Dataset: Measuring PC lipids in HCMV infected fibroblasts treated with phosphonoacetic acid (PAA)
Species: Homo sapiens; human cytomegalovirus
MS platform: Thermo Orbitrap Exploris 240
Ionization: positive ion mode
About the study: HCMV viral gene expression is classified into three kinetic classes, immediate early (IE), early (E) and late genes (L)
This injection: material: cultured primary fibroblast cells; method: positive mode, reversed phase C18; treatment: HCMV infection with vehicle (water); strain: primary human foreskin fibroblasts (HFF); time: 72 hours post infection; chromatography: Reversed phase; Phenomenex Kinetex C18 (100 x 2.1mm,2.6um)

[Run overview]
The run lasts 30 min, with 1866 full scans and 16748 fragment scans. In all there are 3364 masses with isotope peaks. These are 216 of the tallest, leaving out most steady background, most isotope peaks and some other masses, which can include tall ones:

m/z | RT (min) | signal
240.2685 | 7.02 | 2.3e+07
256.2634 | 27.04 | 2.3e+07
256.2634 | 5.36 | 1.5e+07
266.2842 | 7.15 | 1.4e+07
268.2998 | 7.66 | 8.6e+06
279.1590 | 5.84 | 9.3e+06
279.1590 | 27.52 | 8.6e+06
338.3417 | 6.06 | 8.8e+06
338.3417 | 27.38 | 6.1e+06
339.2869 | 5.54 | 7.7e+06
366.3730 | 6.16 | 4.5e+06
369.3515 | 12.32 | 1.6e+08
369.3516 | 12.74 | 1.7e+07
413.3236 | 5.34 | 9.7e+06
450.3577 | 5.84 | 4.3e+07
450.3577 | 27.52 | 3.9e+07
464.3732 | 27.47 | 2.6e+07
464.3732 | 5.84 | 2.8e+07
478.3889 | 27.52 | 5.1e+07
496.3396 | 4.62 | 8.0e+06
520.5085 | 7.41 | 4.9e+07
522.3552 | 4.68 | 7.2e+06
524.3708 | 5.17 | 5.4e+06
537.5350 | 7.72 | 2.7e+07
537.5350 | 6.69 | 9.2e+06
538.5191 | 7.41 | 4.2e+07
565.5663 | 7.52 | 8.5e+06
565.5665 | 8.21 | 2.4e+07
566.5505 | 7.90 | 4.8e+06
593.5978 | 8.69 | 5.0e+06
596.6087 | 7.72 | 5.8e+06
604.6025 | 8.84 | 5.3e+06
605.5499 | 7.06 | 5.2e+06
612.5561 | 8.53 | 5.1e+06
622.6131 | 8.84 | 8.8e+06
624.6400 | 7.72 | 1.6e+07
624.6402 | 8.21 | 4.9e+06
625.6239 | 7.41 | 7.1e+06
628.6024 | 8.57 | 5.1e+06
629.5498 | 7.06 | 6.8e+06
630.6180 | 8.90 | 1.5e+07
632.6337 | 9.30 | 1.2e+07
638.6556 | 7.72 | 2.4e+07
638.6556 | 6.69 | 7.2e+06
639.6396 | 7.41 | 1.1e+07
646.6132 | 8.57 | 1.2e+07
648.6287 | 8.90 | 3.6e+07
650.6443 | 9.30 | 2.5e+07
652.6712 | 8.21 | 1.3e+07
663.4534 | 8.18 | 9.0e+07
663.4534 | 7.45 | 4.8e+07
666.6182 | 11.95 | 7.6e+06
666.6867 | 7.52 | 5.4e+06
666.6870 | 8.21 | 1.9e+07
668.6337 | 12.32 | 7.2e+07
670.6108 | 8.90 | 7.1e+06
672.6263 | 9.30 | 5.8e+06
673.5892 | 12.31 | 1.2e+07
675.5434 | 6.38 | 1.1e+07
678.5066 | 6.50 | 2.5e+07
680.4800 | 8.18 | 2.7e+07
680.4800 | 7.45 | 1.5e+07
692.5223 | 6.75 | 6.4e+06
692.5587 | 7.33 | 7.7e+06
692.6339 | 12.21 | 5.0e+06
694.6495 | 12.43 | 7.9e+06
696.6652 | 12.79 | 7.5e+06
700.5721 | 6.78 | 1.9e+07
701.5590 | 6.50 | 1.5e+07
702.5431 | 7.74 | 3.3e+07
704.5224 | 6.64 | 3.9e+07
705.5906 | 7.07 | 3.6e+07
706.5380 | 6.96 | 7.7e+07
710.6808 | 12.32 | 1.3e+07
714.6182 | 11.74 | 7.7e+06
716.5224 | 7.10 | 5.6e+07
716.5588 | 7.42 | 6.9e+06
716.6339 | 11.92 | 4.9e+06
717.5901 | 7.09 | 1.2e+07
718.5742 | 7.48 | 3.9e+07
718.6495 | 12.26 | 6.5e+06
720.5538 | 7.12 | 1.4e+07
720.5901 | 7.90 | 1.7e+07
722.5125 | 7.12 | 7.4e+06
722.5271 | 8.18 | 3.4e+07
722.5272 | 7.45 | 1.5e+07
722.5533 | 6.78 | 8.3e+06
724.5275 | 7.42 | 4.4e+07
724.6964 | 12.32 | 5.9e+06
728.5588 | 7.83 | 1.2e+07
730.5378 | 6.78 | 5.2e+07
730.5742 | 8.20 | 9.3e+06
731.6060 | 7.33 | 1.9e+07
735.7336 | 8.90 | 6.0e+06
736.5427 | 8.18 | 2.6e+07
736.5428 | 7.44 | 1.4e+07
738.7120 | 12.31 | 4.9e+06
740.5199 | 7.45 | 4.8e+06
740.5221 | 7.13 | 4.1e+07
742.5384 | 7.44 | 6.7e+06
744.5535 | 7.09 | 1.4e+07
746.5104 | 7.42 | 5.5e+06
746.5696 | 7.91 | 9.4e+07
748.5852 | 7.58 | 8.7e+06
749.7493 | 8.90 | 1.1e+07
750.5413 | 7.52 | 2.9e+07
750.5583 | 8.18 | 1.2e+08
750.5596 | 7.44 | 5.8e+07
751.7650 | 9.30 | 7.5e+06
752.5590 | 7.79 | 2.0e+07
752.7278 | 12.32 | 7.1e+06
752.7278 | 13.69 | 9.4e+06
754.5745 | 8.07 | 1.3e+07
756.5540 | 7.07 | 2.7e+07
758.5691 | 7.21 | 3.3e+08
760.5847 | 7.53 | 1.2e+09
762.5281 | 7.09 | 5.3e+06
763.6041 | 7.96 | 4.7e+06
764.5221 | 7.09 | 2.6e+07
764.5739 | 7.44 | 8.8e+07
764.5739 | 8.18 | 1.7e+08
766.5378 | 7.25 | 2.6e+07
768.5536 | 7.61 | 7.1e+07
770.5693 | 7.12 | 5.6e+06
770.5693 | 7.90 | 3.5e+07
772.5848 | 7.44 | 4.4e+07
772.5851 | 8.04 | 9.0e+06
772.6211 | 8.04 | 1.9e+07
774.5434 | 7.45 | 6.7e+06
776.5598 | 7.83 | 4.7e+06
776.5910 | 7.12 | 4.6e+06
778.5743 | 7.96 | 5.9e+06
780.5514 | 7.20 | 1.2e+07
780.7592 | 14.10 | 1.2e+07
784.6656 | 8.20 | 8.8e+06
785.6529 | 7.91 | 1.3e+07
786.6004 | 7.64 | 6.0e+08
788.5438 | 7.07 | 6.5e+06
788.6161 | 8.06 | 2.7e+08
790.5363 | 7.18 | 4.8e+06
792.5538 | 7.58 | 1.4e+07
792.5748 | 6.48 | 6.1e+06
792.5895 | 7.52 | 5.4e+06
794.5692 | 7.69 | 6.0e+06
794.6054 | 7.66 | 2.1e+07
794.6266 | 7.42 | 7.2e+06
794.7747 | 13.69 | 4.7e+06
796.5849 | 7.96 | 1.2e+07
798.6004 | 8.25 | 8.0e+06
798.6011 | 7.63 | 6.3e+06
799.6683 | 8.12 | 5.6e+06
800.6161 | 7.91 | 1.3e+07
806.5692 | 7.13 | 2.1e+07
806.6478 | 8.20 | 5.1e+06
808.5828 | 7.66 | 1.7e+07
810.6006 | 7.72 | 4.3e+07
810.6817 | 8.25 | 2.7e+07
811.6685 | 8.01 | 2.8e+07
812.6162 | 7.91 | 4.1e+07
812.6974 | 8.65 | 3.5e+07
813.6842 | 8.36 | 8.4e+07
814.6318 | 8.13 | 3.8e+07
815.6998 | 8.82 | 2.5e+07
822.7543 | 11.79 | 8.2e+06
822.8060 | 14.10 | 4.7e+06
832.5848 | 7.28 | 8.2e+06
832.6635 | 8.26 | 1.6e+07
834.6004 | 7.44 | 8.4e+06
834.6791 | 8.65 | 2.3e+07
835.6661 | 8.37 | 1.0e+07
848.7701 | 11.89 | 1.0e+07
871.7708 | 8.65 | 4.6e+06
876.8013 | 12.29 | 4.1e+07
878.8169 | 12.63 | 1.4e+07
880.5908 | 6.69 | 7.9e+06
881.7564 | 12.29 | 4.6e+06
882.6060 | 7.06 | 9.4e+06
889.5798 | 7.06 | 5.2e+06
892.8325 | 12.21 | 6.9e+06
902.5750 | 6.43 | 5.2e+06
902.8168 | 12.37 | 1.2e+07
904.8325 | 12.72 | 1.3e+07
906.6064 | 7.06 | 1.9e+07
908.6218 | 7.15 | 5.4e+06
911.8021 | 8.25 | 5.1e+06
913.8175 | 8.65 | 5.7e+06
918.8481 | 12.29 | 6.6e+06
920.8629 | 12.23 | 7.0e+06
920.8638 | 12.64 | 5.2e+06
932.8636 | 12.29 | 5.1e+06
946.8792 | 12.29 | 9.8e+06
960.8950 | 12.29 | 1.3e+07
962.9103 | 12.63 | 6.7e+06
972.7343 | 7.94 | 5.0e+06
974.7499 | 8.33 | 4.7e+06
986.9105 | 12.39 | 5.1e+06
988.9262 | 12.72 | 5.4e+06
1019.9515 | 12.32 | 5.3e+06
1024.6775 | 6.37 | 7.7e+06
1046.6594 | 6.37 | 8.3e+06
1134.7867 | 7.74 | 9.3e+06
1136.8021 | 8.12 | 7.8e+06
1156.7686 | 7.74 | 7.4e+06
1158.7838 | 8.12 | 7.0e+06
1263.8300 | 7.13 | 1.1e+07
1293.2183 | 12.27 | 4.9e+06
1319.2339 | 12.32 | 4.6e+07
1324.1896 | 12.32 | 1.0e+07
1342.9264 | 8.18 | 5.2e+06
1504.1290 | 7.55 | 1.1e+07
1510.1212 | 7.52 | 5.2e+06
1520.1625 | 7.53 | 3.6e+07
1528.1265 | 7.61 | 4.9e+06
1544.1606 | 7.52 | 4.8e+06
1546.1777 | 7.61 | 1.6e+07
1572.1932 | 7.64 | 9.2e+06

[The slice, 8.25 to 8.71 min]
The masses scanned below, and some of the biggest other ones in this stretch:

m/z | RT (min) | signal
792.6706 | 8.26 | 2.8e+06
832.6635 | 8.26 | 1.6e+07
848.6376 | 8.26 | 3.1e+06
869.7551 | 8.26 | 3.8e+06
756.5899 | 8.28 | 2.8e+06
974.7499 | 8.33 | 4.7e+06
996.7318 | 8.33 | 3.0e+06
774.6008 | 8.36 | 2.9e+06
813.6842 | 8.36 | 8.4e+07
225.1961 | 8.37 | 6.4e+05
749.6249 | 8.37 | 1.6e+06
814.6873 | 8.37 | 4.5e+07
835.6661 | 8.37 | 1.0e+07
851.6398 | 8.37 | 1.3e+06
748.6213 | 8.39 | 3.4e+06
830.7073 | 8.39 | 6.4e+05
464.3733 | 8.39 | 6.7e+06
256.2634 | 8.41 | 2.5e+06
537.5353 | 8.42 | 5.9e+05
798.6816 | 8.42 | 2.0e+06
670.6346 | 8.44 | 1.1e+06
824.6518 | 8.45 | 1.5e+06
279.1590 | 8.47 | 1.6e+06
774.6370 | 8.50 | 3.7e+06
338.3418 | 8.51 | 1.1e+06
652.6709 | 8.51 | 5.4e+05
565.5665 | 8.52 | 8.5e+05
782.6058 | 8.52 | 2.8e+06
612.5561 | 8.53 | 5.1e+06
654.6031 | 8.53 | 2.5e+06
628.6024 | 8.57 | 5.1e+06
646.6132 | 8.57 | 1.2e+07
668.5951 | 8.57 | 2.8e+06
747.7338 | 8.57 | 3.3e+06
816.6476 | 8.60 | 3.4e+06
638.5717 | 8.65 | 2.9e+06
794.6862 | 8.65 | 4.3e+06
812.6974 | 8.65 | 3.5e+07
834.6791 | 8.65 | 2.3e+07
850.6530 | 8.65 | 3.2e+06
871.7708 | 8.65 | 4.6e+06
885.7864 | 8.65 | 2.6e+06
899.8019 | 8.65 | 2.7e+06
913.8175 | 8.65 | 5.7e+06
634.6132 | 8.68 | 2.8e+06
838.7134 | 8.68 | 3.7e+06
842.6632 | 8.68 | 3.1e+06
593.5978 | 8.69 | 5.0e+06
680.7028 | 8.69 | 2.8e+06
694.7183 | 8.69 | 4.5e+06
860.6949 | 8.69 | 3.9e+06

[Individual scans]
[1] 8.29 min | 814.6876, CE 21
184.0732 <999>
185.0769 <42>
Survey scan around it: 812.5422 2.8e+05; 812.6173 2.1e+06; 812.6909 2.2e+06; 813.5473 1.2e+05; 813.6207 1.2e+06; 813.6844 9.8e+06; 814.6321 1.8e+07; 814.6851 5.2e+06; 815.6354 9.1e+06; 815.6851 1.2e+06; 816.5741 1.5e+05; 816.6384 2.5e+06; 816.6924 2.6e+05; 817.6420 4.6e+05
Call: Likely the lipid SM 42:2;O2 (C47H93N2O6P, [M+H]+). What was isolated is the M+1 isotope of that ion. The spectrum may be mixed.

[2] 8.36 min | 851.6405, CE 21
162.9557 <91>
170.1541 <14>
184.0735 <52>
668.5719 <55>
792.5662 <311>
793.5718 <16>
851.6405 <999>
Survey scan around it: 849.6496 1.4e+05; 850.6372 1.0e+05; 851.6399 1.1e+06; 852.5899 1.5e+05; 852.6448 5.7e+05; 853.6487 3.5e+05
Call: Likely the lipid SM 42:2;O2 (C47H93N2O6P, [M+K]+). This ion alone may not settle the call.
Annotated peaks: 162.9557 C2H5KO4P+; 170.1541 C10H20NO+; 792.5662 C44H84KNO6P+ (loss of C3H9N); 851.6405 precursor

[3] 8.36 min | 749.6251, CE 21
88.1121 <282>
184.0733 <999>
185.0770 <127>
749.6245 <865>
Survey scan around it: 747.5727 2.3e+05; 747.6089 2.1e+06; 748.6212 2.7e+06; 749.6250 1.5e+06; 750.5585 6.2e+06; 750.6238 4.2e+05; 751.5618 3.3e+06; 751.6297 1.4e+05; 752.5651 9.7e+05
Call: [M+H]+ of PC O-34:0, C42H86NO7P. What was isolated is the M+1 isotope of that ion.

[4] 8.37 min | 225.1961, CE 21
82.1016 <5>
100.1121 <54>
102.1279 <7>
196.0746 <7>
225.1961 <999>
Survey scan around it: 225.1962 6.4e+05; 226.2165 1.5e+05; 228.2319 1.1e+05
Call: Ion C13H25N2O+, likely [M+H]+ of C13H24N2O; structure open.
Annotated peaks: 100.1121 C6H14N+; 102.1279 C6H16N+; 225.1961 precursor
Possible structures for C13H24N2O [M+H]+ (probability): Dicyclohexylurea, O=C(NC1CCCCC1)NC1CCCCC1 0.36; not listed 0.64

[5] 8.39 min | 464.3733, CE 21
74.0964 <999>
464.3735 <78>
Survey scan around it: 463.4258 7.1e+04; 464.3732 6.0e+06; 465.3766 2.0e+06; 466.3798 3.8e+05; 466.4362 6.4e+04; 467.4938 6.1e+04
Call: Ion formula probably C28H50NO4+.
Annotated peaks: 74.0964 C4H12N+; 464.3735 precursor

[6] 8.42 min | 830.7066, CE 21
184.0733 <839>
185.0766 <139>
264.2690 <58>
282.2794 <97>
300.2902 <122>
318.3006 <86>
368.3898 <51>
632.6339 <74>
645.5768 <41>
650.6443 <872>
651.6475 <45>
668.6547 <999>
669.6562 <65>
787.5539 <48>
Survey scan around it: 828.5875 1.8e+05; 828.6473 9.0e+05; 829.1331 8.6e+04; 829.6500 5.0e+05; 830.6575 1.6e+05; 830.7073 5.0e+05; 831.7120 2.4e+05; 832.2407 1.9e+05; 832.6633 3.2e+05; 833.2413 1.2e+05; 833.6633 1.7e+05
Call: Comes out with scan 2, and together they fit one molecule, C47H93N2O6P, as [M+K]+ there and [M+NH4]+ here. From this scan alone: Losses from the precursor: C6H10O5 to 668.6547, C6H12O6 to 650.6443.

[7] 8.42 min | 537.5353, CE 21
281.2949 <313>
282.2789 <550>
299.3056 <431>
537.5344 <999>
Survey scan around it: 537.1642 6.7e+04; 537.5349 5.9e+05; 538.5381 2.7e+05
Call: Likely N-[2-(hexadecanoylamino)ethyl]hexadecanamide, CCCCCCCCCCCCCCCC(=O)NCCNC(=O)CCCCCCCCCCCCCCC or a close isomer (C34H68N2O2, [M+H]+).
Annotated peaks: 281.2949 C18H37N2+; 282.2789 C18H36NO+; 299.3056 C18H39N2O+; 537.5344 precursor

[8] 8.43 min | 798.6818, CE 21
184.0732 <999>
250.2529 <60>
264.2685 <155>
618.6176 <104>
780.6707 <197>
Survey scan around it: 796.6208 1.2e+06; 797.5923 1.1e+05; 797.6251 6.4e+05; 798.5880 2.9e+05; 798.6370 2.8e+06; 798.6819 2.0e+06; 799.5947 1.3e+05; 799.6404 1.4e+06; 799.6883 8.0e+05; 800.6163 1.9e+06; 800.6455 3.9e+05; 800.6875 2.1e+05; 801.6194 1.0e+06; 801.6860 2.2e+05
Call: No annotation. The spectrum may be mixed.

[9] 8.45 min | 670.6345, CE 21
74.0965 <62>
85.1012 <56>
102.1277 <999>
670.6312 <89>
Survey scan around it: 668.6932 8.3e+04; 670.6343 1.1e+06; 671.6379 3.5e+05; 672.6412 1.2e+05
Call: Candidate ion formulas, none certain: C41H84NO5+ 0.70.

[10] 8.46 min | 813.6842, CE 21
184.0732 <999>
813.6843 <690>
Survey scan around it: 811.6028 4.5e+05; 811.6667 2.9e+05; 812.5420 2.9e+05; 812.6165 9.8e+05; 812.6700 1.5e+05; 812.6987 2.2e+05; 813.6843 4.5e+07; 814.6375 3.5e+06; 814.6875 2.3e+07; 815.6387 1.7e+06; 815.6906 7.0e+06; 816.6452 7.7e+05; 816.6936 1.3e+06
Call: Appears at about the same time as scan 2, and together they fit one molecule, C47H93N2O6P, as [M+K]+ there and [M+H]+ here. [M+H]+ of SM 42:2;O2, C47H93N2O6P.
Annotated peaks: 184.0732 C5H15NO4P+; 813.6843 precursor

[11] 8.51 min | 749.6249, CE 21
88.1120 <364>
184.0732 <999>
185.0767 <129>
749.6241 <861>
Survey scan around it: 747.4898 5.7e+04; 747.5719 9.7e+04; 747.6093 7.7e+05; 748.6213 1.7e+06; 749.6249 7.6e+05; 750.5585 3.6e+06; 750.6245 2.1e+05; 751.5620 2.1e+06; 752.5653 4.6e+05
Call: [M+H]+ of PC O-34:0, C42H86NO7P. What was isolated is the M+1 isotope of that ion.

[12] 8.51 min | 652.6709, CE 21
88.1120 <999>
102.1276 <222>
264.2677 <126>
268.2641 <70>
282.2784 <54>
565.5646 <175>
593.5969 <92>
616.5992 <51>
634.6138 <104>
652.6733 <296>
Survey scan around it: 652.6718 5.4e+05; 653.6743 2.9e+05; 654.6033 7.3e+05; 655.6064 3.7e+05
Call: Candidate ion formulas, none certain: C41H86N3O2+ 0.41.

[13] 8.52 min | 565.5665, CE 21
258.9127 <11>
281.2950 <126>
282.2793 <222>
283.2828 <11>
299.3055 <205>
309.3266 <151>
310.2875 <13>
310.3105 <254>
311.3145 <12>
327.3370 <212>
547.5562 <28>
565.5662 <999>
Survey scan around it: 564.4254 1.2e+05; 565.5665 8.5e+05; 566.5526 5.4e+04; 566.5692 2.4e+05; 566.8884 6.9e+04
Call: Likely N-[2-(hexadecanoylamino)ethyl]octadecanamide, CCCCCCCCCCCCCCCCCC(=O)NCCNC(=O)CCCCCCCCCCCCCCC or a close isomer (C36H72N2O2, [M+H]+). Likely class: Fatty Acyls.
Annotated peaks: 281.2950 C18H37N2+; 282.2793 C18H36NO+; 299.3055 C18H39N2O+; 309.3266 C20H41N2+; 310.3105 C20H40NO+; 327.3370 C20H43N2O+; 547.5562 C36H71N2O+ (loss of H2O); 565.5662 precursor

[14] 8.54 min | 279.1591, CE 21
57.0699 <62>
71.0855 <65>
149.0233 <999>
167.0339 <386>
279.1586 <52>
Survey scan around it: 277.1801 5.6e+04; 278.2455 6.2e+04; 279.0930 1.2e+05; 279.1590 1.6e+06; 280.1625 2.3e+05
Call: [M+H]+ of C16H22O4; best candidate, uncertain: MEHP, CCCCC(CC)COC(=O)c1ccccc1C(=O)O.
Annotated peaks: 57.0699 C4H9+; 71.0855 C5H11+; 149.0233 C8H5O3+; 167.0339 C8H7O4+; 279.1586 precursor
Possible structures for C16H22O4 [M+H]+ (probability): MEHP, CCCCC(CC)COC(=O)c1ccccc1C(=O)O 0.67; Octyl hydrogen phthalate, CCCCCCCCOC(=O)c1ccccc1C(=O)O 0.04; not listed 0.29

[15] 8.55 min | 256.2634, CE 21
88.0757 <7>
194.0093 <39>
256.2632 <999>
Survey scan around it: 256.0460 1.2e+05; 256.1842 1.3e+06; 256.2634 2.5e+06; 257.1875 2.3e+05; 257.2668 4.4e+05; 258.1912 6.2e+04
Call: Ion formula probably C16H34NO+. A better scan would help confirm this.

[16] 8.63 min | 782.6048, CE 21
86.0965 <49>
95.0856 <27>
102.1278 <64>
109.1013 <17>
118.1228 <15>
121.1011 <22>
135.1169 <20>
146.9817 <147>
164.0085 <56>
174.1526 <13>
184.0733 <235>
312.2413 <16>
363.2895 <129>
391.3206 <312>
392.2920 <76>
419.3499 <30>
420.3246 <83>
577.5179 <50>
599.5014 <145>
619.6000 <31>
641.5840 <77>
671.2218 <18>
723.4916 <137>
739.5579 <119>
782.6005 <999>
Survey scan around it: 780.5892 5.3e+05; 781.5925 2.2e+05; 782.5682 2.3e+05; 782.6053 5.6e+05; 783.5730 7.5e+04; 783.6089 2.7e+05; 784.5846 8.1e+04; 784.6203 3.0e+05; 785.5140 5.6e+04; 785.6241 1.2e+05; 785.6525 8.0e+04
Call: Losses from the precursor: C2H8NO4P to 641.5840.

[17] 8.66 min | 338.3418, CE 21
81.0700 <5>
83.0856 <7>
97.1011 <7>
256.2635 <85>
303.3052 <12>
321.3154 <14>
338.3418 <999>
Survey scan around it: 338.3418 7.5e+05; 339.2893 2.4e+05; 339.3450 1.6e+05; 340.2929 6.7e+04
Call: Ion C22H44NO+, likely [M+H]+ of C22H43NO; structure open.
Annotated peaks: 81.0700 C6H9+; 83.0856 C6H11+; 97.1011 C7H13+; 256.2635 C16H34NO+ (loss of C6H10); 303.3052 C22H39+ (loss of H2O + NH3); 321.3154 C22H41O+ (loss of NH3); 338.3418 precursor
Possible structures for C22H43NO [M+H]+ (probability): N-cyclohexylhexadecanamide, CCCCCCCCCCCCCCCC(=O)NC1CCCCC1 0.11; not listed 0.89

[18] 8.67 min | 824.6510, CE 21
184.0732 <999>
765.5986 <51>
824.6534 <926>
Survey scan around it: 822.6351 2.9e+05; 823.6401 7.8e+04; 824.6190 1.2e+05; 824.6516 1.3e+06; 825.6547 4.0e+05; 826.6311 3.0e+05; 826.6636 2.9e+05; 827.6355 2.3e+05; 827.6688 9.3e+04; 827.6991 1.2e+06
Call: Ion C48H91NO7P+, likely [M+H]+ of C48H90NO7P; structure open. A better scan would help confirm this.
Annotated peaks: 184.0732 C5H15NO4P+; 824.6534 precursor

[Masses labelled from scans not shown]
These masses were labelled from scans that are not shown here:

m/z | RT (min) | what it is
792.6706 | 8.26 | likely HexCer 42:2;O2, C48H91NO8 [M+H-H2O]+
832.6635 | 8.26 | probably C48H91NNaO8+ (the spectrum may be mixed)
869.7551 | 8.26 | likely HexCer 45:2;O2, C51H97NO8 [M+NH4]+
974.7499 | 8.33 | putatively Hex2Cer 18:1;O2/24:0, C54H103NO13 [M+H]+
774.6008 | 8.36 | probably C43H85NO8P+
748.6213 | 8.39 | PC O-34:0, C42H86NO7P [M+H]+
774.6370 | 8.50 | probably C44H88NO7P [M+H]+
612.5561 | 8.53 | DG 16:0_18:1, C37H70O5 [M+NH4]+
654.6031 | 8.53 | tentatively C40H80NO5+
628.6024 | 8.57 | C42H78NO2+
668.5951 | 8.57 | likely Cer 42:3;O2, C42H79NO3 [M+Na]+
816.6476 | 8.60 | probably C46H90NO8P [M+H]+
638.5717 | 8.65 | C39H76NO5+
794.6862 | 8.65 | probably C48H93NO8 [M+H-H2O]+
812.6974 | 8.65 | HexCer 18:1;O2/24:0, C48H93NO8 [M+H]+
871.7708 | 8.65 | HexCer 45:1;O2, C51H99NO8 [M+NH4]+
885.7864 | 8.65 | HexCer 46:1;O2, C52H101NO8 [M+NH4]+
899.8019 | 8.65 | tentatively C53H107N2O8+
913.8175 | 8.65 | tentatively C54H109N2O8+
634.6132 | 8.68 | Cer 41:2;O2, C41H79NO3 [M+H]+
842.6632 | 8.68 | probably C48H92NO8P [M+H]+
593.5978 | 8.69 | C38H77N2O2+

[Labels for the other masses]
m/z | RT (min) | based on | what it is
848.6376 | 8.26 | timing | probably [M+K]+ of the molecule that gives 792.6706 (likely HexCer 42:2;O2)
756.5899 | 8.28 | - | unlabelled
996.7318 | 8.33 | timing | probably [M+Na]+ of the molecule that gives 974.7499 (putatively Hex2Cer 18:1;O2/24:0)
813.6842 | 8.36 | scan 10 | SM 42:2;O2, C47H93N2O6P [M+H]+
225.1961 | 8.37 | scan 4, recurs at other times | probably C13H24N2O [M+H]+ (perhaps background, or a peak's tail)
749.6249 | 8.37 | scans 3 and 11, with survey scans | probably an isotope peak of 748.6213
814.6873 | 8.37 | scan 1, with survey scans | probably an isotope peak of 813.6842
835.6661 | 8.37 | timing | probably [M+Na]+ of the molecule that gives 813.6842 (SM 42:2;O2)
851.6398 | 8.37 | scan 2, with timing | probably [M+K]+ of the molecule that gives 813.6842 (SM 42:2;O2)
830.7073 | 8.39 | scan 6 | unlabelled
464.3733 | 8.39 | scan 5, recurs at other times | tentatively C28H50NO4+ (perhaps background, or a peak's tail)
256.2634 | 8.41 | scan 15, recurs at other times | tentatively C16H34NO+ (perhaps background, or a peak's tail)
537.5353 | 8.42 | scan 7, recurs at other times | likely N-[2-(hexadecanoylamino)ethyl]hexadecanamide or an isomer, C34H68N2O2 [M+H]+, usually a lab contaminant (perhaps background, or a peak's tail)
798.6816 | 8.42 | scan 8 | unlabelled
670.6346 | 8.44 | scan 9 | unlabelled
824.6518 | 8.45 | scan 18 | probably C48H90NO7P [M+H]+
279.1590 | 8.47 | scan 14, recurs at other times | tentatively MEHP, C16H22O4 [M+H]+, usually a lab contaminant (perhaps background, or a peak's tail)
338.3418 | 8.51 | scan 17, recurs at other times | probably C22H43NO [M+H]+ (perhaps background, or a peak's tail)
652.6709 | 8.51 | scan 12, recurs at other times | unlabelled (perhaps background, or a peak's tail)
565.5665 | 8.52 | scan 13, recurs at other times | likely N-[2-(hexadecanoylamino)ethyl]octadecanamide or an isomer, C36H72N2O2 [M+H]+, usually a lab contaminant (perhaps background, or a peak's tail)
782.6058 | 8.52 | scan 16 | unlabelled
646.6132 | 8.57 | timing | probably [M+H]+ of the molecule that gives 668.5951 (likely Cer 42:3;O2)
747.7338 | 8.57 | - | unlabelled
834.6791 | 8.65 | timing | probably [M+Na]+ of the molecule that gives 812.6974 (HexCer 18:1;O2/24:0)
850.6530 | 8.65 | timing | probably [M+K]+ of the molecule that gives 812.6974 (HexCer 18:1;O2/24:0)
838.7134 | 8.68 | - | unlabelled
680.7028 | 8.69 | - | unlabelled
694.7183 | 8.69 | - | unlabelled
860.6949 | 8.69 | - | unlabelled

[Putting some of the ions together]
- At 8.26 min, 2 masses probably come from one molecule, likely HexCer 42:2;O2 (C48H91NO8): 792.6706 [M+H-H2O]+ and 848.6376 [M+K]+.
- At 8.33 min, 2 masses probably come from one molecule, putatively Hex2Cer 18:1;O2/24:0 (C54H103NO13): 974.7499 [M+H]+ and 996.7318 [M+Na]+.
- At 8.36 min, 3 masses probably come from one molecule, SM 42:2;O2 (C47H93N2O6P): 813.6842 [M+H]+, 835.6661 [M+Na]+ and 851.6398 [M+K]+.
- At 8.57 min, 2 masses probably come from one molecule, likely Cer 42:3;O2 (C42H79NO3): 668.5951 [M+Na]+ and 646.6132 [M+H]+.
- At 8.65 min, 3 masses probably come from one molecule, HexCer 18:1;O2/24:0 (C48H93NO8): 812.6974 [M+H]+, 834.6791 [M+Na]+ and 850.6530 [M+K]+.